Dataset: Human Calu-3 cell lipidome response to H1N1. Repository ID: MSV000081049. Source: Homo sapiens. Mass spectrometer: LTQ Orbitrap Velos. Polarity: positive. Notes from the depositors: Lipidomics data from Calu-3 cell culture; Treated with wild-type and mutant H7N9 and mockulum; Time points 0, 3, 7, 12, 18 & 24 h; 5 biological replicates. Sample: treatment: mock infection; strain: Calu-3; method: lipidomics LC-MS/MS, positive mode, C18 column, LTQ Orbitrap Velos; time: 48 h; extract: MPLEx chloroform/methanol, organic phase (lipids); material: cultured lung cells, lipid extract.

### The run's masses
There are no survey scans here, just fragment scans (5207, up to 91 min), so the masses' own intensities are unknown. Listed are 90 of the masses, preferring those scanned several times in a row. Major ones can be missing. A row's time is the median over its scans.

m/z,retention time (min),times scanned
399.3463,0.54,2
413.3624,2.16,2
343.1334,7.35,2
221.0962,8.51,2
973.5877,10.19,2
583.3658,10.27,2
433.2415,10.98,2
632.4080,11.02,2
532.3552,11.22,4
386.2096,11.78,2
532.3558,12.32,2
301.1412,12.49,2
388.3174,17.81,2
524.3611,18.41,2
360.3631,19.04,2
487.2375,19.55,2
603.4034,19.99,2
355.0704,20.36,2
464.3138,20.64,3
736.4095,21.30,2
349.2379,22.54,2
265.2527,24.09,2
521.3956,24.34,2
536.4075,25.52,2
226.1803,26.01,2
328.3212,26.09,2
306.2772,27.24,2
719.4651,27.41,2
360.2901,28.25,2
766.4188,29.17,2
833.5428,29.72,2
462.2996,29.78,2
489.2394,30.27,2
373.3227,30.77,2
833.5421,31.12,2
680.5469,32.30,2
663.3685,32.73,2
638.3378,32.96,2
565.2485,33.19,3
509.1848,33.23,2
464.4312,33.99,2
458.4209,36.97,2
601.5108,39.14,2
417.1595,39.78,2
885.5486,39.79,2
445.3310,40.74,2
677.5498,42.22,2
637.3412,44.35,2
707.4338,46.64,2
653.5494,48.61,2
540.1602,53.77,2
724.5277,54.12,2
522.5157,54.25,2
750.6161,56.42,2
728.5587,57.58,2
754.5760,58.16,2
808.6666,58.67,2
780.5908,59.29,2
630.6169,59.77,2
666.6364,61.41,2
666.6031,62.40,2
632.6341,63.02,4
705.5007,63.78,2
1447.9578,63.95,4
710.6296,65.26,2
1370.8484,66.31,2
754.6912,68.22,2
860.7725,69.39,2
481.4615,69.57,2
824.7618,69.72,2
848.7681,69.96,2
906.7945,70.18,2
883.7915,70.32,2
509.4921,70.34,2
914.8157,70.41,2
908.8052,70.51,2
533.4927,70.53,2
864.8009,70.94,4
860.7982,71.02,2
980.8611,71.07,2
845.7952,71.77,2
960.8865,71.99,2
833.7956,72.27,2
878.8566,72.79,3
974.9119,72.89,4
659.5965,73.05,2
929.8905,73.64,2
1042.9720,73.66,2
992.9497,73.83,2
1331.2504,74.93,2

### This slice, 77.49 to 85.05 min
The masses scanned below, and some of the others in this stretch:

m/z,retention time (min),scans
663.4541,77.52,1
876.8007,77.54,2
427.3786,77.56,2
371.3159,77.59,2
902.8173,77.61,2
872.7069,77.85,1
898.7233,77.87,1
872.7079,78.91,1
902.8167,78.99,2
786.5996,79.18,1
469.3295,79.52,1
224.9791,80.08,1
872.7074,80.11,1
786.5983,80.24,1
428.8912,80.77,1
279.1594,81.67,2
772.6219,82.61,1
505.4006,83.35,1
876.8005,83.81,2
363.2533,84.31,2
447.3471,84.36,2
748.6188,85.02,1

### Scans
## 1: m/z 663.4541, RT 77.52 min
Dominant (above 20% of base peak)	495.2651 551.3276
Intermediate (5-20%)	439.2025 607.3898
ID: Likely Tris(2,4-di-tert-butylphenyl)phosphate, CC(C)(C)c1ccc(OP(=O)(Oc2ccc(C(C)(C)C)cc2C(C)(C)C)Oc2ccc(C(C)(C)C)cc2C(C)(C)C)c(C(C)(C)C)c1 (C42H63O4P, [M+H]+). Estimated probability 0.80.
Ranked candidates for C42H63O4P [M+H]+:
  Tris(2,4-di-tert-butylphenyl)phosphate, CC(C)(C)c1ccc(OP(=O)(Oc2ccc(C(C)(C)C)cc2C(C)(C)C)Oc2ccc(C(C)(C)C)cc2C(C)(C)C)c(C(C)(C)C)c1 80%
  tris(3,5-ditert-butylphenyl) phosphate, CC(C)(C)c1cc(OP(=O)(Oc2cc(C(C)(C)C)cc(C(C)(C)C)c2)Oc2cc(C(C)(C)C)cc(C(C)(C)C)c2)cc(C(C)(C)C)c1 4%
  other 16%
Peak assignments:
  m/z 607.3898 C38H56O4P+ loss of C4H8
  m/z 551.3276 C34H48O4P+
  m/z 495.2651 C30H40O4P+
  m/z 439.2025 C26H32O4P+

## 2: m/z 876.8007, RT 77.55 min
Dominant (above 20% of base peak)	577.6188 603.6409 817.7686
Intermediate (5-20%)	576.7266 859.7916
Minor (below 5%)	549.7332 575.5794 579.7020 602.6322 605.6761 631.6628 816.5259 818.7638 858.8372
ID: Ion formula probably C55H106NO6+.

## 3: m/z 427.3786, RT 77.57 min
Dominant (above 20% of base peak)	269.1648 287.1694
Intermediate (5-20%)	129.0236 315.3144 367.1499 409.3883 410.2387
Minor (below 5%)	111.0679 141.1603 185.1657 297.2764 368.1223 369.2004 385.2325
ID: Composition C26H51O4+; not identified further. A better scan would help confirm this. Some main peaks are unassigned, so the spectrum may be mixed.

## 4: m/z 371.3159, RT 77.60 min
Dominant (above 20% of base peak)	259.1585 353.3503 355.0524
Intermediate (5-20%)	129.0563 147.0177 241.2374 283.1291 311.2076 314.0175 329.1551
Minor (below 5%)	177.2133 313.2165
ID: Composition C22H43O4+; not identified further. A better scan would help confirm this. Some main peaks are unassigned, so the spectrum may be mixed.

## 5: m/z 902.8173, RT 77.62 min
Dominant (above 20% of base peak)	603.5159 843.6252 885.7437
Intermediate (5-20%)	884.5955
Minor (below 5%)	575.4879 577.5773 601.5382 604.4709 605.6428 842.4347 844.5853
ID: Ion formula probably C57H108NO6+. Some main peaks are unassigned, so the spectrum may be mixed.

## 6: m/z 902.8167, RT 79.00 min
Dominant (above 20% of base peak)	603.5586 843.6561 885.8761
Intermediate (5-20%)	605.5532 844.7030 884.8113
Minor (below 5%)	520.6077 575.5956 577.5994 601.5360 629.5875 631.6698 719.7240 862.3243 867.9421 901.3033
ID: Composition C57H108NO6+; not identified further.

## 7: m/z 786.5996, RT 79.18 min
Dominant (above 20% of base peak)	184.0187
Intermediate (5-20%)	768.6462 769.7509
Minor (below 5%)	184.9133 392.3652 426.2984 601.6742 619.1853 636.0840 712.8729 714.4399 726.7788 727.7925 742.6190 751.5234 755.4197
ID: Ion formula probably C44H85NO8P+.

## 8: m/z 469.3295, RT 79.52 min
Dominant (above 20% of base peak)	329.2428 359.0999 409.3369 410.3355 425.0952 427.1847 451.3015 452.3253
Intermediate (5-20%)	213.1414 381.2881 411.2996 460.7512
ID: Ion formula probably C28H46NaO4+. A better scan would help confirm this.

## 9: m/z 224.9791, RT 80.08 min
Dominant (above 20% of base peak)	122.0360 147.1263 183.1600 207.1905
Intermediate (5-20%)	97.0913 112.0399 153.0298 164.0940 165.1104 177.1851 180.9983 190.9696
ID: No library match. No confident formula.

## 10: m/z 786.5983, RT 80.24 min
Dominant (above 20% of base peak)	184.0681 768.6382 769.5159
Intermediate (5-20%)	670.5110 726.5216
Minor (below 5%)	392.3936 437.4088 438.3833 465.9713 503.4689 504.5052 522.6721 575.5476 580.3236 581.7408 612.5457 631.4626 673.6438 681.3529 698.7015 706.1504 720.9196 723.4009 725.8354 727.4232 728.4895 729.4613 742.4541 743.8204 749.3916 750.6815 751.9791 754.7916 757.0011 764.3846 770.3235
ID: Ion formula probably C44H85NO8P+. Some main peaks are unassigned, so the spectrum may be mixed.

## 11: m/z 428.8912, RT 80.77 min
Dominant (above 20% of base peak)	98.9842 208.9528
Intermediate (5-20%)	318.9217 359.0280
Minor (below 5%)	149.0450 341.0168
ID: Likely Tris(1,3-dichloro-2-propyl) phosphate, O=P(OC(CCl)CCl)(OC(CCl)CCl)OC(CCl)CCl or a close isomer (C9H15Cl6O4P, [M+H]+). Estimated probability 0.77. Class: Organic phosphoric acids and derivatives.
Ranked candidates for C9H15Cl6O4P [M+H]+:
  Tris(1,3-dichloro-2-propyl) phosphate, O=P(OC(CCl)CCl)(OC(CCl)CCl)OC(CCl)CCl 40%
  other 60%
Peak assignments:
  m/z 208.9528 C3H8Cl2O4P+

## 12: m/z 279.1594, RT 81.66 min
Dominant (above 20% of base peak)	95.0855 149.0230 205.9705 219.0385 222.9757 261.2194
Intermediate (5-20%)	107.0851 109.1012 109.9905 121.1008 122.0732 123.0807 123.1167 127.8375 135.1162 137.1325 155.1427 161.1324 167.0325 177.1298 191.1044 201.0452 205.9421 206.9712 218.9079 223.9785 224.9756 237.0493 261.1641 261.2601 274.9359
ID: Ion C16H23O4+, likely [M+H]+ of C16H22O4; structure open. Estimated probability 0.74. Class: Benzene and substituted derivatives.
Ranked candidates for C16H22O4 [M+H]+:
  Dibutyl phthalate, CCCCOC(=O)c1ccccc1C(=O)OCCCC 7%
  Octyl hydrogen phthalate, CCCCCCCCOC(=O)c1ccccc1C(=O)O 5%
  Diisobutyl phthalate, CC(C)COC(=O)c1ccccc1C(=O)OCC(C)C 4%
  other 84%
Peak assignments:
  m/z 161.1324 C12H17+
  m/z 155.1427 C10H19O+
  m/z 149.0230 C8H5O3+
  m/z 137.1325 C10H17+
  m/z 135.1162 C10H15+
  m/z 123.1167 C9H15+
  m/z 123.0807 C8H11O+
  m/z 121.1008 C9H13+
  m/z 109.1012 C8H13+
  m/z 107.0851 C8H11+
  m/z 95.0855 C7H11+

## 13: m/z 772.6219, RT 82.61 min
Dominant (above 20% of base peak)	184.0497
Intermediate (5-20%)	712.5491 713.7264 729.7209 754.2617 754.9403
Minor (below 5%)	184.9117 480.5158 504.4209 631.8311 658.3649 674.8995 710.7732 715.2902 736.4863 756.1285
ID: Ion formula probably C44H87NO7P+. Estimated probability 0.74.

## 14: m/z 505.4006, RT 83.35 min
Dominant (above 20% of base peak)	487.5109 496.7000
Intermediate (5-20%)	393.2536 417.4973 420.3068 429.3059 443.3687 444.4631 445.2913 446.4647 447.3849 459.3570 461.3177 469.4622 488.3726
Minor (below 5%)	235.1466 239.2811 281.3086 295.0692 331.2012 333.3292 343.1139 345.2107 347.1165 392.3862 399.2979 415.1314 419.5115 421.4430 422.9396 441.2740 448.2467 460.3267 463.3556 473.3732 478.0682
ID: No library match. No confident formula. Losses from the precursor: NH3 to 488.3726, C2H6O to 459.3570.

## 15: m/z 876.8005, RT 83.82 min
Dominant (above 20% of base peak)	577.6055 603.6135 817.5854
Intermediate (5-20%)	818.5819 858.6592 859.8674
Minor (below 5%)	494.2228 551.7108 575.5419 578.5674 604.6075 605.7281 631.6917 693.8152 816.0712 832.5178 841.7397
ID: Ion formula probably C55H106NO6+. A better scan would help confirm this.

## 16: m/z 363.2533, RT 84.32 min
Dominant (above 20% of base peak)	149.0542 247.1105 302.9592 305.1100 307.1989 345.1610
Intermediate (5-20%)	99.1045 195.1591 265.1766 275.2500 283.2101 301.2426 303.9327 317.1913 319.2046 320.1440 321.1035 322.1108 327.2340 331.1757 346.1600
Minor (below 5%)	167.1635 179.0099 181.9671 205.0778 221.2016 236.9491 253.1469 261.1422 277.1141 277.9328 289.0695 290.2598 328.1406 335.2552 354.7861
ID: Ion formula probably C22H35O4+. Some main peaks are unassigned, so the spectrum may be mixed.

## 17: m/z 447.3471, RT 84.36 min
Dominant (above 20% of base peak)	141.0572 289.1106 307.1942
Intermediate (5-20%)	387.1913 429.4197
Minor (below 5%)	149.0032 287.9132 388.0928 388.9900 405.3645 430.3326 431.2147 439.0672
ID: Ion formula probably C28H47O4+. A better scan would help confirm this. Some main peaks are unassigned, so the spectrum may be mixed.

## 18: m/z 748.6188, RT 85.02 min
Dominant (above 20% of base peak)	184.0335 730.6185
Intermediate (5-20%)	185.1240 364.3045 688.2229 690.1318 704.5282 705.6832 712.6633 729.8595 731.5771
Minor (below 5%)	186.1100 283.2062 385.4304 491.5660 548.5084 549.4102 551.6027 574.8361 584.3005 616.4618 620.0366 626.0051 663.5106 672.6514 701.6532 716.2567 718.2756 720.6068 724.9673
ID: Ion formula probably C42H87NO7P+. A better scan would help confirm this.

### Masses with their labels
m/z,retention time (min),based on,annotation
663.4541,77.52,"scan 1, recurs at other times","likely Tris(2,4-di-tert-butylphenyl)phosphate, C42H63O4P [M+H]+, usually a lab contaminant (perhaps background, or a peak's tail)"
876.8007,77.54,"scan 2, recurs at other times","tentatively C55H106NO6+ (perhaps background, or a peak's tail)"
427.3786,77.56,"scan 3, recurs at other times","probably C26H51O4+ (the spectrum may be mixed) (perhaps background, or a peak's tail)"
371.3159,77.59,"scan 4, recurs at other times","probably C22H43O4+ (the spectrum may be mixed) (perhaps background, or a peak's tail)"
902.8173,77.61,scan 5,tentatively C57H108NO6+ (the spectrum may be mixed)
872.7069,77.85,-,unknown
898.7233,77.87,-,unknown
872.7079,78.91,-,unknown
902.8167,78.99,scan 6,probably C57H108NO6+
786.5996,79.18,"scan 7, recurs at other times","tentatively C44H85NO8P+ (perhaps background, or a peak's tail)"
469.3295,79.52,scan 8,tentatively C28H46NaO4+
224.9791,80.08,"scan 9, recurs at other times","unknown (perhaps background, or a peak's tail)"
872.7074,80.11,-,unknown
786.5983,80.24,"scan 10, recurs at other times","tentatively C44H85NO8P+ (the spectrum may be mixed) (perhaps background, or a peak's tail)"
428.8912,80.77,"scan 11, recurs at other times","likely Tris(1,3-dichloro-2-propyl) phosphate or an isomer, C9H15Cl6O4P [M+H]+, usually a lab contaminant (perhaps background, or a peak's tail)"
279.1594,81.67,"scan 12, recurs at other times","probably C16H22O4 [M+H]+ (perhaps background, or a peak's tail)"
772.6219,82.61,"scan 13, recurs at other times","tentatively C44H87NO7P+ (perhaps background, or a peak's tail)"
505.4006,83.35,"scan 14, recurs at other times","unknown (perhaps background, or a peak's tail)"
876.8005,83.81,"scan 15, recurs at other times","tentatively C55H106NO6+ (perhaps background, or a peak's tail)"
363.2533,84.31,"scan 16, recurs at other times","tentatively C22H35O4+ (the spectrum may be mixed) (perhaps background, or a peak's tail)"
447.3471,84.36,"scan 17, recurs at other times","tentatively C28H47O4+ (the spectrum may be mixed) (perhaps background, or a peak's tail)"
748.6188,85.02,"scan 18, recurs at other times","tentatively C42H87NO7P+ (perhaps background, or a peak's tail)"